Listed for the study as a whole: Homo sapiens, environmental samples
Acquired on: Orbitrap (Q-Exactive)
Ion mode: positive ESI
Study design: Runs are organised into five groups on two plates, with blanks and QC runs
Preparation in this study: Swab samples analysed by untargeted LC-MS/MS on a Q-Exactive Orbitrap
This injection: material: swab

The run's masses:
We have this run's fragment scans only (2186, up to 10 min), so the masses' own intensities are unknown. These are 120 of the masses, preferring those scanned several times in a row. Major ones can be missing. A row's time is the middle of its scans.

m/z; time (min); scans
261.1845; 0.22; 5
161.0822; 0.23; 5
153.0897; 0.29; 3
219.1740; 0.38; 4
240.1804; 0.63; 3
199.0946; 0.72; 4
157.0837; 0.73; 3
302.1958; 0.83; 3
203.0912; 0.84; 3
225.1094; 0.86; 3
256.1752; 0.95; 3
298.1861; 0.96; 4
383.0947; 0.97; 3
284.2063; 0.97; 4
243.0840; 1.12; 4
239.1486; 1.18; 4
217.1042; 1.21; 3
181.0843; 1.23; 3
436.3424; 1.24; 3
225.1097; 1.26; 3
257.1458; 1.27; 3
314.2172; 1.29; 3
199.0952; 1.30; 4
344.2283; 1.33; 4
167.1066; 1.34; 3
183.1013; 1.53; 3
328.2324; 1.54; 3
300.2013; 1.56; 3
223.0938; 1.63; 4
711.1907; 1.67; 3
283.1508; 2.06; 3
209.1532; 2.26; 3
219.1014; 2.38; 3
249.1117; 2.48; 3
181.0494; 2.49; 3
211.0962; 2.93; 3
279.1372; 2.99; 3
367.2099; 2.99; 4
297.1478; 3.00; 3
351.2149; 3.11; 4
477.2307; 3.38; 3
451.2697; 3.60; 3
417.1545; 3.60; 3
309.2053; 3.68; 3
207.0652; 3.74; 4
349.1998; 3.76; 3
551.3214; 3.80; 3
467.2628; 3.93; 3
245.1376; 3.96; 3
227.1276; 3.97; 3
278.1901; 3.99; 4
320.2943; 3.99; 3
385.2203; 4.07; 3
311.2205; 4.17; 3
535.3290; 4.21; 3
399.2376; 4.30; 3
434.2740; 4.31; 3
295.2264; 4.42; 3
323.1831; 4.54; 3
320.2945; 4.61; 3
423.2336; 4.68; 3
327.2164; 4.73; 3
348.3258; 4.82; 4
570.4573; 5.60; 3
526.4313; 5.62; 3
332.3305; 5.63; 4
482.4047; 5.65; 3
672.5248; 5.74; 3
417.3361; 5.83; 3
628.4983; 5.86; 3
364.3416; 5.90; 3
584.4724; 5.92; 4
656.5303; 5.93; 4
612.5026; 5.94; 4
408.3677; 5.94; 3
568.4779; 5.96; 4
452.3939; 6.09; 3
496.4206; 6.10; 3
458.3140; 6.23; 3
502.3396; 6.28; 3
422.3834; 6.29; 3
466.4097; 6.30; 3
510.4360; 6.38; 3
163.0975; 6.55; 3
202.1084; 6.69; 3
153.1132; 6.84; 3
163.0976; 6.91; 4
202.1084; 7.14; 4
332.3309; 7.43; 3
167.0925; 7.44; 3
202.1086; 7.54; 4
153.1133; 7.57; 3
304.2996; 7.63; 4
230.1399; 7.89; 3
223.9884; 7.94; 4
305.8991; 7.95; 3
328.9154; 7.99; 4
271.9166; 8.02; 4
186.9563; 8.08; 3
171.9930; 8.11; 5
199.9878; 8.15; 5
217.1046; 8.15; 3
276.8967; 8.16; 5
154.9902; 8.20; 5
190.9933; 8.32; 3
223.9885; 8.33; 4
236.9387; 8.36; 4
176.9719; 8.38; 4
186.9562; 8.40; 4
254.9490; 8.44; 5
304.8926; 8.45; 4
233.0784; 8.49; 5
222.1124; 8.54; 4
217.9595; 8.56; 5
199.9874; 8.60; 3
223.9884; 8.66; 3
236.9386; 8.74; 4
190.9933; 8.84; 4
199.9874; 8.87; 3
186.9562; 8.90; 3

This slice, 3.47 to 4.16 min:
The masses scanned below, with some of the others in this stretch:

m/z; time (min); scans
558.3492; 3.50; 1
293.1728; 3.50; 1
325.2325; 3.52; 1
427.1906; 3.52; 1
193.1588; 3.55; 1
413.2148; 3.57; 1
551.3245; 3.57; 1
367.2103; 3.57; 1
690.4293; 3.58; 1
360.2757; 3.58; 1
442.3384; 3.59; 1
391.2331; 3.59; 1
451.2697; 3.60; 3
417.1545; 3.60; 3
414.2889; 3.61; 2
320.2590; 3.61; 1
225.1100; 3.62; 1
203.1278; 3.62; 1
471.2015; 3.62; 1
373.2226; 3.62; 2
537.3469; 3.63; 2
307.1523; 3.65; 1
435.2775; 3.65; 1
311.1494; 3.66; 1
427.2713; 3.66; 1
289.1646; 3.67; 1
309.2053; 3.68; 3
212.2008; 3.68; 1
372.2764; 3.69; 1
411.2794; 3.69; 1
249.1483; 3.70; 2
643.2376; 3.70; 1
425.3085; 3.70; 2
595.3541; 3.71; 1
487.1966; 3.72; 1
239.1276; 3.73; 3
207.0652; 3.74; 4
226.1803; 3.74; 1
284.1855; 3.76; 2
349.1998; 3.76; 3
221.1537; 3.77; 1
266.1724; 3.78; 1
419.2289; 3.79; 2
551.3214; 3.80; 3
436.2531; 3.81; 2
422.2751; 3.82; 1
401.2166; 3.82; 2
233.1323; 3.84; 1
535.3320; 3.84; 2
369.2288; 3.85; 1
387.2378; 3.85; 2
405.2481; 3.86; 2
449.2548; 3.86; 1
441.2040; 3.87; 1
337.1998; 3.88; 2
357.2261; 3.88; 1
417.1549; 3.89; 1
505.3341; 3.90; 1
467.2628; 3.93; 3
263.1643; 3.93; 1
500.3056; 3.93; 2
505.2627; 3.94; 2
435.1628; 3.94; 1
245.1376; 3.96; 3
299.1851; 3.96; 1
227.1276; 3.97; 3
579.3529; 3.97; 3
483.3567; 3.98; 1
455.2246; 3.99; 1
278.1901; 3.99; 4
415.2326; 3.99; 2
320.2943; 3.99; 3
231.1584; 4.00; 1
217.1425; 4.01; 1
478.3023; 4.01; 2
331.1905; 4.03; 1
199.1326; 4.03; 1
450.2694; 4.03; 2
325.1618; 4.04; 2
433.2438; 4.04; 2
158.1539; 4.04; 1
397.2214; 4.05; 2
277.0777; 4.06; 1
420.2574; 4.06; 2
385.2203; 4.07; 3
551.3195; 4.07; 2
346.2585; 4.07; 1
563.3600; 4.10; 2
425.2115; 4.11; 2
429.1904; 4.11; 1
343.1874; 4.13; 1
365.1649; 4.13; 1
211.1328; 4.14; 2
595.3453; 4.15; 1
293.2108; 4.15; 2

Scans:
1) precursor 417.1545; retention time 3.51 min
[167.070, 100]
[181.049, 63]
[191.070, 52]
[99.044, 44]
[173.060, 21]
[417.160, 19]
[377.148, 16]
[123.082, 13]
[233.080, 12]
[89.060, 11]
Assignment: Composition C22H25O8+; not identified further. Confidence 0.96.
Fragment ions:
89.060 C4H9O2+
99.044 C5H7O2+
167.070 C9H11O3+
173.060 C11H9O2+
181.049 C9H9O4+
191.070 C11H11O3+
233.080 C13H13O4+ loss of C9H12O4

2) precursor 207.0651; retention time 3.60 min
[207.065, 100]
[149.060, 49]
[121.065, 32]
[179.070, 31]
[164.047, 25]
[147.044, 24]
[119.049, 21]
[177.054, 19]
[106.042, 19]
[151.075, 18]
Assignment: Composition C11H11O4+; not identified further. Confidence 1.00.
Fragment ions:
106.042 C7H6O+•
119.049 C8H7O+ loss of C3H4O3
121.065 C8H9O+ loss of C3H2O3
147.044 C9H7O2+ loss of C2H4O2
149.060 C9H9O2+ loss of C2H2O2
151.075 C9H11O2+ loss of C2O2
164.047 C9H8O3+•
177.054 C10H9O3+ loss of CH2O
179.070 C10H11O3+ loss of CO
207.065 C11H11O4+ precursor

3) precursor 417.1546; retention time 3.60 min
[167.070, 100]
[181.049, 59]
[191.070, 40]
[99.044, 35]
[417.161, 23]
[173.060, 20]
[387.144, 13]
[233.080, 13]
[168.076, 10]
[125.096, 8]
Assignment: Composition C22H25O8+; not identified further. Confidence 0.96.
Fragment ions:
99.044 C5H7O2+
125.096 C8H13O+
167.070 C9H11O3+
173.060 C11H9O2+
181.049 C9H9O4+
191.070 C11H11O3+
233.080 C13H13O4+ loss of C9H12O4
387.144 C21H23O7+ loss of CH2O

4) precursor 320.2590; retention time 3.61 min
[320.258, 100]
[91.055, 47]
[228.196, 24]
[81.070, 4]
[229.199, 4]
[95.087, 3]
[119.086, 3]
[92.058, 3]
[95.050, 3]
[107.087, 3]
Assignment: Likely formula C20H34NO2 ([M]+, ion C20H34NO2+). A better scan would help confirm this. Confidence 0.76.
Fragment ions:
81.070 C6H9+
91.055 C7H7+
95.050 C6H7O+
119.086 C9H11+
228.196 C13H26NO2+ loss of C7H8
320.258 C20H34NO2+ precursor
Structure candidates for C20H34NO2 [M]+, most likely first:
C[N+](C)(CCCCCCCCCCC(=O)O)Cc1ccccc1 (in silico) 0.11
none of these 0.89

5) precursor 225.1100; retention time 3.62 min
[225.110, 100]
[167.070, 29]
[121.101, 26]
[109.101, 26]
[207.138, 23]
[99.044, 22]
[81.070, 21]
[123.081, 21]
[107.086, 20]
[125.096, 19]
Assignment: By mass alone: 109.101 C8H13+, 99.044 C5H7O2+, 81.070 C6H9+.

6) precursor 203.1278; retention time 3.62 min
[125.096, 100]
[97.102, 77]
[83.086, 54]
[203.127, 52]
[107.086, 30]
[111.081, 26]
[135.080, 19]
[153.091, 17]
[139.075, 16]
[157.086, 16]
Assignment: Tentatively COC(=O)CCCCCCCC(=O)O (C10H18O4, [M+H]+). Confidence 0.63.
Fragment ions:
83.086 C6H11+ loss of C4H8O4
97.102 C7H13+ loss of C3H6O4
107.086 C8H11+
111.081 C7H11O+ loss of C3H8O3
125.096 C8H13O+ loss of C2H6O3
135.080 C9H11O+
139.075 C8H11O2+
153.091 C9H13O2+
157.086 C8H13O3+ loss of C2H6O
203.127 C10H19O4+ precursor
Structure candidates for C10H18O4 [M+H]+, most likely first:
COC(=O)CCCCCCCC(=O)O 0.63
Sebacic acid, O=C(O)CCCCCCCCC(=O)O 0.09
none of these 0.28

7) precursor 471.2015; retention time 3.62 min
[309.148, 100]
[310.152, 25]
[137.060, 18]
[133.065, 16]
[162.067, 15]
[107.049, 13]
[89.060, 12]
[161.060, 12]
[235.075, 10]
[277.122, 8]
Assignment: Tentative composition C26H31O8+. Confidence 0.75.
Fragment ions:
89.060 C4H9O2+
107.049 C7H7O+
133.065 C9H9O+
137.060 C8H9O2+
161.060 C10H9O2+
162.067 C10H10O2+•
235.075 C16H11O2+
277.122 C19H17O2+ loss of C7H14O6
309.148 C20H21O3+ loss of C6H10O5

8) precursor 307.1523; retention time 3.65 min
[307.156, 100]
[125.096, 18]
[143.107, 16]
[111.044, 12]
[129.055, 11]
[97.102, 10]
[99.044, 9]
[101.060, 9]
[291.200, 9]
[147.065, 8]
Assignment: Composition C17H23O5+; not identified further. Possibly formed in the source. Confidence 0.94.
Fragment ions:
97.102 C7H13+
99.044 C5H7O2+
101.060 C5H9O2+
111.044 C6H7O2+ loss of C11H16O3
125.096 C8H13O+ loss of C9H10O4
129.055 C6H9O3+ loss of C11H14O2
143.107 C8H15O2+ loss of C9H8O3
147.065 C6H11O4+ loss of C11H12O
307.156 C17H23O5+ precursor

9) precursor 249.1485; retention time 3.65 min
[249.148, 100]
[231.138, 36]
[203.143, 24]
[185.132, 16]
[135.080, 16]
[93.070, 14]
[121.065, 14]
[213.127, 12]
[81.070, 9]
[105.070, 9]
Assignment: Composition C15H21O3+; not identified further. Confidence 1.00. Likely class: Prenol lipids.
Fragment ions:
81.070 C6H9+ loss of C9H12O3
93.070 C7H9+ loss of C8H12O3
105.070 C8H9+ loss of C7H12O3
121.065 C8H9O+ loss of C7H12O2
135.080 C9H11O+ loss of C6H10O2
185.132 C14H17+ loss of CH2O2 + H2O
203.143 C14H19O+ loss of CH2O2
213.127 C15H17O+ loss of 2 H2O
231.138 C15H19O2+ loss of H2O
249.148 C15H21O3+ precursor

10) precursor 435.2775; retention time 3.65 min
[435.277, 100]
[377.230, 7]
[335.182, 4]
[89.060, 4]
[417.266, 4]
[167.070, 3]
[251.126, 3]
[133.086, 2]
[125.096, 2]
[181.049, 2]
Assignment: By mass alone: 89.060 C4H9O2+.

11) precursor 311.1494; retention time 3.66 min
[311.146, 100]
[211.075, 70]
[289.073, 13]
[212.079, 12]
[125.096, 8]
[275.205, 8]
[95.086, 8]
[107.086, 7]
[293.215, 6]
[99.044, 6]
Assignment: Candidate ion formulas, none certain: C16H23O6+, score 0.26. By mass alone: 107.086 C8H11+, 99.044 C5H7O2+, 95.086 C7H11+.

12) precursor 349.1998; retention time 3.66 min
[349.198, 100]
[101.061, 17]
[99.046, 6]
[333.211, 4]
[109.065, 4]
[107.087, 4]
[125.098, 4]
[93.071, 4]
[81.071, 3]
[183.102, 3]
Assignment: By mass alone: 109.065 C7H9O+.

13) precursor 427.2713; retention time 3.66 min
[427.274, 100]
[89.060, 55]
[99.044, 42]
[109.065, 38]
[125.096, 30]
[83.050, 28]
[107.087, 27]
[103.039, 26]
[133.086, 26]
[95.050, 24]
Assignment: By mass alone: 125.096 C8H13O+, 109.065 C7H9O+, 103.039 C4H7O3+, 99.044 C5H7O2+, 95.050 C6H7O+, 89.060 C4H9O2+, 83.050 C5H7O+.

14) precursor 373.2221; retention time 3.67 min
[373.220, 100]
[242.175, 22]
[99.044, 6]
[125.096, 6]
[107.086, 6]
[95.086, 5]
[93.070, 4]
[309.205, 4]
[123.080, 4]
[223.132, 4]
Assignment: Candidate ion formulas, none certain: C20H29N4O3+, score 0.11. By mass alone: 125.096 C8H13O+, 123.080 C8H11O+, 107.086 C8H11+, 99.044 C5H7O2+, 95.086 C7H11+, 93.070 C7H9+.

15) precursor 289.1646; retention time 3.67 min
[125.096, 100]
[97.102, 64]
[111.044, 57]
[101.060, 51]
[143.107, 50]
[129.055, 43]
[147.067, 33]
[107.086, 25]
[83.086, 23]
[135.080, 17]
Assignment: Composition C14H25O6+; not identified further. Confidence 0.99.
Fragment ions:
83.086 C6H11+
97.102 C7H13+ loss of C7H12O6
101.060 C5H9O2+ loss of C9H16O4
107.086 C8H11+ loss of C6H14O6
111.044 C6H7O2+ loss of C8H18O4
125.096 C8H13O+ loss of C6H12O5
129.055 C6H9O3+ loss of C8H16O3
135.080 C9H11O+
143.107 C8H15O2+ loss of C6H10O4

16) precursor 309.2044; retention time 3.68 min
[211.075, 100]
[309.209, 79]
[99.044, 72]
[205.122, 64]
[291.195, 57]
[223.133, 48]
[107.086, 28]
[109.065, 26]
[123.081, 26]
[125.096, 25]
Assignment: Mass differences fit H2O to 291.195. By mass alone: 123.081 C8H11O+, 109.065 C7H9O+, 107.086 C8H11+, 99.044 C5H7O2+.

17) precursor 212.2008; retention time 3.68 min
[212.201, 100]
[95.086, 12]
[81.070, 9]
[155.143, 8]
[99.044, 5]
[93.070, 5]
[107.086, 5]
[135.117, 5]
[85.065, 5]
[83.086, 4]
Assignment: Composition C13H26NO+; not identified further.

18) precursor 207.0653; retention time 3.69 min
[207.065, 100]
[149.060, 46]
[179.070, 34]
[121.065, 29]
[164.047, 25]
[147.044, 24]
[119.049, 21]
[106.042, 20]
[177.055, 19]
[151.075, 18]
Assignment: Composition C11H11O4+; not identified further. Confidence 1.00.
Fragment ions:
106.042 C7H6O+•
119.049 C8H7O+ loss of C3H4O3
121.065 C8H9O+ loss of C3H2O3
147.044 C9H7O2+ loss of C2H4O2
149.060 C9H9O2+ loss of C2H2O2
151.075 C9H11O2+ loss of C2O2
164.047 C9H8O3+•
177.055 C10H9O3+ loss of CH2O
179.070 C10H11O3+ loss of CO
207.065 C11H11O4+ precursor
Structure candidates, most likely first:
4-(hydroxymethyl)-5,7-dimethoxy-3H-2-benzofuran-1-one, COc1cc(OC)c2c(c1CO)COC2=O as [M+H-H2O]+ 0.07
5,7-dimethoxy-1-benzofuran-2-carbaldehyde, COc1cc(OC)c2oc(C=O)cc2c1 as [M+H]+ 0.04
none of these 0.89

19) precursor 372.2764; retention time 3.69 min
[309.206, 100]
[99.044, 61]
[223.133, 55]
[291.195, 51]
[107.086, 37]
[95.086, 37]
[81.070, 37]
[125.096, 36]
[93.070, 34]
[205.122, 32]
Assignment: By mass alone: 125.096 C8H13O+, 107.086 C8H11+, 99.044 C5H7O2+, 95.086 C7H11+, 93.070 C7H9+, 81.070 C6H9+.

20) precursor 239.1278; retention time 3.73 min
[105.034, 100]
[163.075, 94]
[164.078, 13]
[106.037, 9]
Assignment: Likely formula C13H18O4 ([M+H]+, ion C13H19O4+). Confidence 0.97. Likely class: Benzene and substituted derivatives.
Fragment ions:
105.034 C7H5O+ loss of C6H14O3
163.075 C10H11O2+ loss of C3H8O2

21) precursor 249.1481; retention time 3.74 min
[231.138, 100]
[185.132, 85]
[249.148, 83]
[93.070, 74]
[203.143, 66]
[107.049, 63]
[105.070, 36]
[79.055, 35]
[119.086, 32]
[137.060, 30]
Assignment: Composition C15H21O3+; not identified further. Confidence 1.00.
Fragment ions:
79.055 C6H7+ loss of C9H14O3
93.070 C7H9+ loss of C8H12O3
105.070 C8H9+ loss of C7H12O3
107.049 C7H7O+ loss of C8H14O2
119.086 C9H11+ loss of C6H10O3
137.060 C8H9O2+ loss of C7H12O
185.132 C14H17+ loss of CH2O2 + H2O
203.143 C14H19O+ loss of CH2O2
231.138 C15H19O2+ loss of H2O
249.148 C15H21O3+ precursor

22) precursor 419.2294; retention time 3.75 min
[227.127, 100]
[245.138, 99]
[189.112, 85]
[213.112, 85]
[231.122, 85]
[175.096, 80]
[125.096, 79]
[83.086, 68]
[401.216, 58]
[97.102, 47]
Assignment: Tentative composition C20H35O9+. This ion alone may not settle the call. Confidence 0.50.
Fragment ions:
83.086 C6H11+
97.102 C7H13+
125.096 C8H13O+
175.096 C8H15O4+
189.112 C9H17O4+
213.112 C11H17O4+
227.127 C12H19O4+ loss of C8H16O5
231.122 C11H19O5+ loss of C9H16O4
245.138 C12H21O5+ loss of C8H14O4
401.216 C20H33O8+ loss of H2O

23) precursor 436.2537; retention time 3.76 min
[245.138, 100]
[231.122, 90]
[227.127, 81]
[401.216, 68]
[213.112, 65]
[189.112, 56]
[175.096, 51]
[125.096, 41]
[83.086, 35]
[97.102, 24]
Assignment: Tentative composition C20H38NO9+.
Fragment ions:
83.086 C6H11+
97.102 C7H13+
125.096 C8H13O+
175.096 C8H15O4+
189.112 C9H17O4+
213.112 C11H17O4+
227.127 C12H19O4+
231.122 C11H19O5+
245.138 C12H21O5+ loss of C8H17NO4
401.216 C20H33O8+ loss of H2O + NH3

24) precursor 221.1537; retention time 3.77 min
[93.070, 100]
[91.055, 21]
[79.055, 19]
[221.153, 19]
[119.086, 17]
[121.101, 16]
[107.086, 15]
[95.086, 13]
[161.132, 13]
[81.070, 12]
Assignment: Composition C14H21O2+; not identified further. Confidence 1.00.
Fragment ions:
79.055 C6H7+ loss of C8H14O2
81.070 C6H9+ loss of C8H12O2
91.055 C7H7+ loss of C7H14O2
93.070 C7H9+ loss of C7H12O2
95.086 C7H11+ loss of C7H10O2
107.086 C8H11+ loss of C6H10O2
119.086 C9H11+ loss of C5H10O2
121.101 C9H13+ loss of C5H8O2
161.132 C12H17+ loss of C2H4O2
221.153 C14H21O2+ precursor

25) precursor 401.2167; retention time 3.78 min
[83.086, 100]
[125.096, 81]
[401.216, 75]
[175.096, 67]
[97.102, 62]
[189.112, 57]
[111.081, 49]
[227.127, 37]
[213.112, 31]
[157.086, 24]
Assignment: Tentative composition C20H33O8+. Confidence 0.70.
Fragment ions:
83.086 C6H11+
97.102 C7H13+
111.081 C7H11O+
125.096 C8H13O+
157.086 C8H13O3+
175.096 C8H15O4+
189.112 C9H17O4+
213.112 C11H17O4+ loss of C9H16O4
227.127 C12H19O4+ loss of C8H14O4
401.216 C20H33O8+ precursor

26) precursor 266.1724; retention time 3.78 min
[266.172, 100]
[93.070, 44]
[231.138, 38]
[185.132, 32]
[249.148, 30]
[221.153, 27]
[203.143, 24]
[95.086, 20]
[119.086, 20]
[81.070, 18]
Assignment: Composition C13H25NNaO3+; not identified further. This ion alone may not settle the call. Confidence 0.97.
Fragment ions:
81.070 C6H9+ loss of C7H16NNaO3
93.070 C7H9+
95.086 C7H11+ loss of C6H14NNaO3
119.086 C9H11+
266.172 C13H25NNaO3+ precursor

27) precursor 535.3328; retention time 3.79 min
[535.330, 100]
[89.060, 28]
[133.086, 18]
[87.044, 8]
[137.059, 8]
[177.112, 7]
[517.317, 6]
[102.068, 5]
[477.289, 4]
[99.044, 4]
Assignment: By mass alone: 99.044 C5H7O2+, 89.060 C4H9O2+, 87.044 C4H7O2+.

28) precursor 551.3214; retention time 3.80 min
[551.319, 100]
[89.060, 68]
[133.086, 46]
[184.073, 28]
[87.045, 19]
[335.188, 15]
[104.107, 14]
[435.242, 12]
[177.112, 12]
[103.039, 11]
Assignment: By mass alone: 104.107 C5H14NO+, 103.039 C4H7O3+, 89.060 C4H9O2+, 87.045 C4H7O2+.

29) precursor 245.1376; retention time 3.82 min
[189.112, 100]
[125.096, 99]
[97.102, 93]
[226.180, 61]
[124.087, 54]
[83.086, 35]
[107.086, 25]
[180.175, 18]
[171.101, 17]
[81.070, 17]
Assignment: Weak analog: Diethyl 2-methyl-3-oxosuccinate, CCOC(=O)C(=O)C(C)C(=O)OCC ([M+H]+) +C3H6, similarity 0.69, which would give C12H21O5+. Candidate ion formulas, none certain: C12H21O5+, score 0.84. If right, neutral C12H20O5, [M+H]+. Assuming C12H21O5+: fragment formulas: 189.112 C9H17O4+, 171.101 C9H15O3+, 125.096 C8H13O+, 107.086 C8H11+, 97.102 C7H13+, 83.086 C6H11+, 81.070 C6H9+. Mass differences fit C6H10O5 to 83.086.

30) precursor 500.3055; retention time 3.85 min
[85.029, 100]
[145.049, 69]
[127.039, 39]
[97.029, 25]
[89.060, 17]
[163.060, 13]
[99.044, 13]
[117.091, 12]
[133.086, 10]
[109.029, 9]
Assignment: Likely formula C22H42O11 ([M+NH4]+, ion C22H46NO11+). Confidence 0.95.
Fragment ions:
85.029 C4H5O2+
89.060 C4H9O2+
97.029 C5H5O2+
99.044 C5H7O2+
109.029 C6H5O2+
117.091 C6H13O2+
127.039 C6H7O3+
145.049 C6H9O4+
163.060 C6H11O5+

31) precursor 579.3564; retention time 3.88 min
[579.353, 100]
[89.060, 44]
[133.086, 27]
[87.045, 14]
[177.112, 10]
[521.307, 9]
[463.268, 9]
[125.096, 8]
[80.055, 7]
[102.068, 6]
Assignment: By mass alone: 125.096 C8H13O+, 89.060 C4H9O2+, 87.045 C4H7O2+.

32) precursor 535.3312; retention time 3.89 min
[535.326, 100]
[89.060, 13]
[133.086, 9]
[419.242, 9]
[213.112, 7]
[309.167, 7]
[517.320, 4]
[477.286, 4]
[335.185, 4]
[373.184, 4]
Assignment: By mass alone: 89.060 C4H9O2+.

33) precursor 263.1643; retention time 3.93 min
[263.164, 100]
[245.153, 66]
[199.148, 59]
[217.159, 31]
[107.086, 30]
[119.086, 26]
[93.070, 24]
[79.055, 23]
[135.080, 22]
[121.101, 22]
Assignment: Composition C16H23O3+; not identified further. Confidence 1.00.
Fragment ions:
79.055 C6H7+ loss of C10H16O3
93.070 C7H9+ loss of C9H14O3
107.086 C8H11+ loss of C8H12O3
119.086 C9H11+ loss of C7H12O3
121.101 C9H13+ loss of C7H10O3
135.080 C9H11O+ loss of C7H12O2
199.148 C15H19+ loss of CH2O2 + H2O
217.159 C15H21O+ loss of CH2O2
245.153 C16H21O2+ loss of H2O
263.164 C16H23O3+ precursor

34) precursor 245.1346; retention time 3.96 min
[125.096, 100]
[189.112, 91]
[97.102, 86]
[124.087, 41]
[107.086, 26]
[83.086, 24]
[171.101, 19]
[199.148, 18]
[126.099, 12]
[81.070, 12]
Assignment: By mass alone: 107.086 C8H11+, 83.086 C6H11+, 81.070 C6H9+.

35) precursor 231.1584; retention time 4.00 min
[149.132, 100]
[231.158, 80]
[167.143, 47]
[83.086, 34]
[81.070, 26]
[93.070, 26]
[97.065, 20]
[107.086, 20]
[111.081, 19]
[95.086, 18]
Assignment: Putatively Dodecanedioic acid (C12H22O4, [M+H]+): O=C(O)CCCCCCCCCCC(=O)O The spectrum does not place double bonds or branches. Compound class: Lipids and lipid-like molecules / Fatty Acyls.
Fragment ions:
81.070 C6H9+ loss of C6H14O4
83.086 C6H11+ loss of C6H12O4
93.070 C7H9+
95.086 C7H11+ loss of C5H12O4
97.065 C6H9O+ loss of C6H14O3
107.086 C8H11+
111.081 C7H11O+ loss of C5H12O3
149.132 C11H17+
167.143 C11H19O+ loss of CH2O2 + H2O
231.158 C12H23O4+ precursor

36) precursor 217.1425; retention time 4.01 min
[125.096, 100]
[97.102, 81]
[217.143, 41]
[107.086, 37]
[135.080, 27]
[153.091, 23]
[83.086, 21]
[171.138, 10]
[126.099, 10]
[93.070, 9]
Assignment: Composition C11H21O4+; not identified further. Confidence 1.00.
Fragment ions:
83.086 C6H11+ loss of C5H10O4
93.070 C7H9+
97.102 C7H13+ loss of C4H8O4
107.086 C8H11+
125.096 C8H13O+ loss of C3H8O3
135.080 C9H11O+
153.091 C9H13O2+
171.138 C10H19O2+ loss of CH2O2
217.143 C11H21O4+ precursor

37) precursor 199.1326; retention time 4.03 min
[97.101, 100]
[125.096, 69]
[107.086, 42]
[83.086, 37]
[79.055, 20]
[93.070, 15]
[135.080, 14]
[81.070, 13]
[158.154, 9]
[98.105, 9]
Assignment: Composition C11H19O3+; not identified further. Confidence 1.00.
Fragment ions:
79.055 C6H7+ loss of C5H12O3
81.070 C6H9+ loss of C5H10O3
83.086 C6H11+ loss of C5H8O3
93.070 C7H9+ loss of C4H10O3
97.101 C7H13+ loss of C4H6O3
107.086 C8H11+ loss of C3H8O3
125.096 C8H13O+ loss of C3H6O2
135.080 C9H11O+
Structure candidates for C11H20O4 [M+H-H2O]+, most likely first:
azelaic acid monoethyl ester, CCOC(=O)CCCCCCCC(=O)O 0.30
none of these 0.70

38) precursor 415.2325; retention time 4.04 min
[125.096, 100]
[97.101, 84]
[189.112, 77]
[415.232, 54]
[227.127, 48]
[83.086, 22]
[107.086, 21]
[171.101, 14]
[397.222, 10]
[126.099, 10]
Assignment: Composition C21H35O8+; not identified further. Confidence 0.94.
Fragment ions:
83.086 C6H11+
97.101 C7H13+
107.086 C8H11+
125.096 C8H13O+
171.101 C9H15O3+
189.112 C9H17O4+
227.127 C12H19O4+ loss of C9H16O4
397.222 C21H33O7+ loss of H2O
415.232 C21H35O8+ precursor

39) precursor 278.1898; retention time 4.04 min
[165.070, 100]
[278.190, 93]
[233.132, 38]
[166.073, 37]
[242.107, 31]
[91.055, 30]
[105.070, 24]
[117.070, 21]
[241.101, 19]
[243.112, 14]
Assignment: Composition C20H24N+; not identified further. Confidence 1.00.
Fragment ions:
91.055 C7H7+ loss of C13H17N
105.070 C8H9+ loss of C12H15N
117.070 C9H9+ loss of C11H15N
165.070 C13H9+ loss of C7H15N
233.132 C18H17+ loss of C2H7N
278.190 C20H24N+ precursor

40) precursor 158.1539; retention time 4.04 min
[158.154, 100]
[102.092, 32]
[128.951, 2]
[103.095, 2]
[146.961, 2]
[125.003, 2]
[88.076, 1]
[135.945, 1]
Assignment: Likely formula C9H19NO ([M+H]+, ion C9H20NO+). Confidence 0.96.
Fragment ions:
88.076 C4H10NO+ loss of C5H10
102.092 C5H12NO+ loss of C4H8
158.154 C9H20NO+ precursor

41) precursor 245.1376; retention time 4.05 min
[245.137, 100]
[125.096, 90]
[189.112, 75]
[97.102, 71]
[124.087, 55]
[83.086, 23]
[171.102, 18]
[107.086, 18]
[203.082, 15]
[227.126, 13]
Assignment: Tentative composition C12H21O5+. Confidence 0.63.
Fragment ions:
83.086 C6H11+ loss of C6H10O5
97.102 C7H13+ loss of C5H8O5
107.086 C8H11+ loss of C4H10O5
125.096 C8H13O+ loss of C4H8O4
171.102 C9H15O3+ loss of C3H6O2
189.112 C9H17O4+ loss of C3H4O
245.137 C12H21O5+ precursor

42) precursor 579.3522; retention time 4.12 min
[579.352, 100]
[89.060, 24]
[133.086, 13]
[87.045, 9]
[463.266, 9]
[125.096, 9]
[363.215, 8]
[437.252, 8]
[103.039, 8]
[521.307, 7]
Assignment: Tentative composition C32H51O9+. A better scan would help confirm this. Confidence 0.82.
Fragment ions:
87.045 C4H7O2+
103.039 C4H7O3+
125.096 C8H13O+
437.252 C24H37O7+ loss of C8H14O2
579.352 C32H51O9+ precursor

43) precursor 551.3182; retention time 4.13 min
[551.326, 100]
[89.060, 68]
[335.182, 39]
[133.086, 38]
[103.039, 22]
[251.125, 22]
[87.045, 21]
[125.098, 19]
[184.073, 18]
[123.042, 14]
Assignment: By mass alone: 103.039 C4H7O3+, 89.060 C4H9O2+.

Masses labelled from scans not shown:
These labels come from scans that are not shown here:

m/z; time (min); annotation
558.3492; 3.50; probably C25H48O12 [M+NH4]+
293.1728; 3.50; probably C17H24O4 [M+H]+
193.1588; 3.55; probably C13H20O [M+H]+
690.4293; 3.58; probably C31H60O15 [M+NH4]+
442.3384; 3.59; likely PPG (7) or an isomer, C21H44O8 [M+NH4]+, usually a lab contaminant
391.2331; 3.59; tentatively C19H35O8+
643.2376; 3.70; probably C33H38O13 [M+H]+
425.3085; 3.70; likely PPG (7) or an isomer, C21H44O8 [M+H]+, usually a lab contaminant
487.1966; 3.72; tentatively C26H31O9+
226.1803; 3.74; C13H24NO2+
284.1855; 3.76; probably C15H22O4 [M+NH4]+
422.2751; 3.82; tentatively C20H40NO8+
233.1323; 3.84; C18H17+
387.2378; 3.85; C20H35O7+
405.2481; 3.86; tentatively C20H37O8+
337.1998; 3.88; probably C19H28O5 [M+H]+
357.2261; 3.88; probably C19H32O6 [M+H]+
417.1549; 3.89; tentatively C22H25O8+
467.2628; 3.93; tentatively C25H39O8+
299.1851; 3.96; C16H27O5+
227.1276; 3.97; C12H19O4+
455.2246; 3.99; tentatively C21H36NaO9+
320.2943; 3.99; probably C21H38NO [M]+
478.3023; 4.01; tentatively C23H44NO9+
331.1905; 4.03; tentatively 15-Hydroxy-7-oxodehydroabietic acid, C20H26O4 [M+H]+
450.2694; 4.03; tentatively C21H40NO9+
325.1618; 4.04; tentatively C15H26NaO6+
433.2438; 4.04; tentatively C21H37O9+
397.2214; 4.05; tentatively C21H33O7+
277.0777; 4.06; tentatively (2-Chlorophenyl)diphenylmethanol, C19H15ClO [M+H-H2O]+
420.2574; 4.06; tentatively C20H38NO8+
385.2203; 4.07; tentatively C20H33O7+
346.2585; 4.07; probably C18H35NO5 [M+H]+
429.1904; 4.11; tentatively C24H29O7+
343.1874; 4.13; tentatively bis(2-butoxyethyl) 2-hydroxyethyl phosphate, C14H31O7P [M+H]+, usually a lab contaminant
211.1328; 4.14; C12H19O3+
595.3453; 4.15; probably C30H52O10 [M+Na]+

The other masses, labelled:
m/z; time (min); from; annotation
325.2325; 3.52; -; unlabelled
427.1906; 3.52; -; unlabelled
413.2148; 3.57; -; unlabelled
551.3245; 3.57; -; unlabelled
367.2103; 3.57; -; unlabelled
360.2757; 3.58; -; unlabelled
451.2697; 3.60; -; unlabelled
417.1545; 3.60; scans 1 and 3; C22H25O8+
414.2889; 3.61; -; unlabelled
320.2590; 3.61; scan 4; probably C20H34NO2 [M]+
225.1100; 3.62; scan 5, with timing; probably [M+Na]+ of the molecule that gives 203.1278 (tentatively COC(=O)CCCCCCCC(=O)O)
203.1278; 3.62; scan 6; tentatively COC(=O)CCCCCCCC(=O)O, C10H18O4 [M+H]+
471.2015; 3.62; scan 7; tentatively C26H31O8+
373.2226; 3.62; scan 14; unlabelled
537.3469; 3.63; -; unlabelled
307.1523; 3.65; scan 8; probably C17H23O5+
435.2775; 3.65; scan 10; unlabelled
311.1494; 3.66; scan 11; unlabelled
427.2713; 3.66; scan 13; unlabelled
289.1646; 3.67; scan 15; C14H25O6+
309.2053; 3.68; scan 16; unlabelled
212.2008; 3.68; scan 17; probably C13H26NO+
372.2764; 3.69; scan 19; unlabelled
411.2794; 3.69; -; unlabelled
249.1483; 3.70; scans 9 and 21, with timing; probably [M+H-H2O]+ of the molecule that gives 284.1855 (C15H22O4)
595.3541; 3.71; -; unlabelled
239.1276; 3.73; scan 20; probably C13H18O4 [M+H]+
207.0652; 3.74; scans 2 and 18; C11H11O4+
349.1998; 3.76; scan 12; unlabelled
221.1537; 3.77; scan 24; C14H21O2+
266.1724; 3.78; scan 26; probably C13H25NNaO3+
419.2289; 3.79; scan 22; tentatively C20H35O9+
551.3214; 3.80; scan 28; unlabelled
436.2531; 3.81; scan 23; tentatively C20H38NO9+
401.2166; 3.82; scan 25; tentatively C20H33O8+
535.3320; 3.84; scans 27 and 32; unlabelled
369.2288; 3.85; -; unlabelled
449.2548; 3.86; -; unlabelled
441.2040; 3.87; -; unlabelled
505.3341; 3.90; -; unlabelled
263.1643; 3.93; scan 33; C16H23O3+
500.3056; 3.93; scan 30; probably C22H42O11 [M+NH4]+
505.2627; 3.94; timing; probably [M+Na]+ of the molecule that gives 500.3056 (C22H42O11)
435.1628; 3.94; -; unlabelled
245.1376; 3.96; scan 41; tentatively C12H21O5+
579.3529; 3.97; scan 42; tentatively C32H51O9+
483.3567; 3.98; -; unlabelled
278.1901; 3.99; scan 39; C20H24N+
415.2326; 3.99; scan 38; C21H35O8+
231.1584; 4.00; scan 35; putatively Dodecanedioic acid or an isomer, C12H22O4 [M+H]+
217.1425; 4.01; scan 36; C11H21O4+
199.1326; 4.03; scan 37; C11H19O3+
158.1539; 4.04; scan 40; probably C9H19NO [M+H]+
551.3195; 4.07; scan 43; unlabelled
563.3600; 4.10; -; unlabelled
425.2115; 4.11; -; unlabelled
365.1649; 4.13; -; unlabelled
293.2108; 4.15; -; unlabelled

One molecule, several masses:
- At 3.62 min, 2 masses probably come from one molecule, tentatively COC(=O)CCCCCCCC(=O)O (C10H18O4): 203.1278 [M+H]+ and 225.1100 [M+Na]+.
- At 3.76 min, 2 masses probably come from one molecule, C15H22O4: 284.1855 [M+NH4]+ and 249.1483 [M+H-H2O]+.
- At 3.93 min, 2 masses probably come from one molecule, C22H42O11: 500.3056 [M+NH4]+ and 505.2627 [M+Na]+.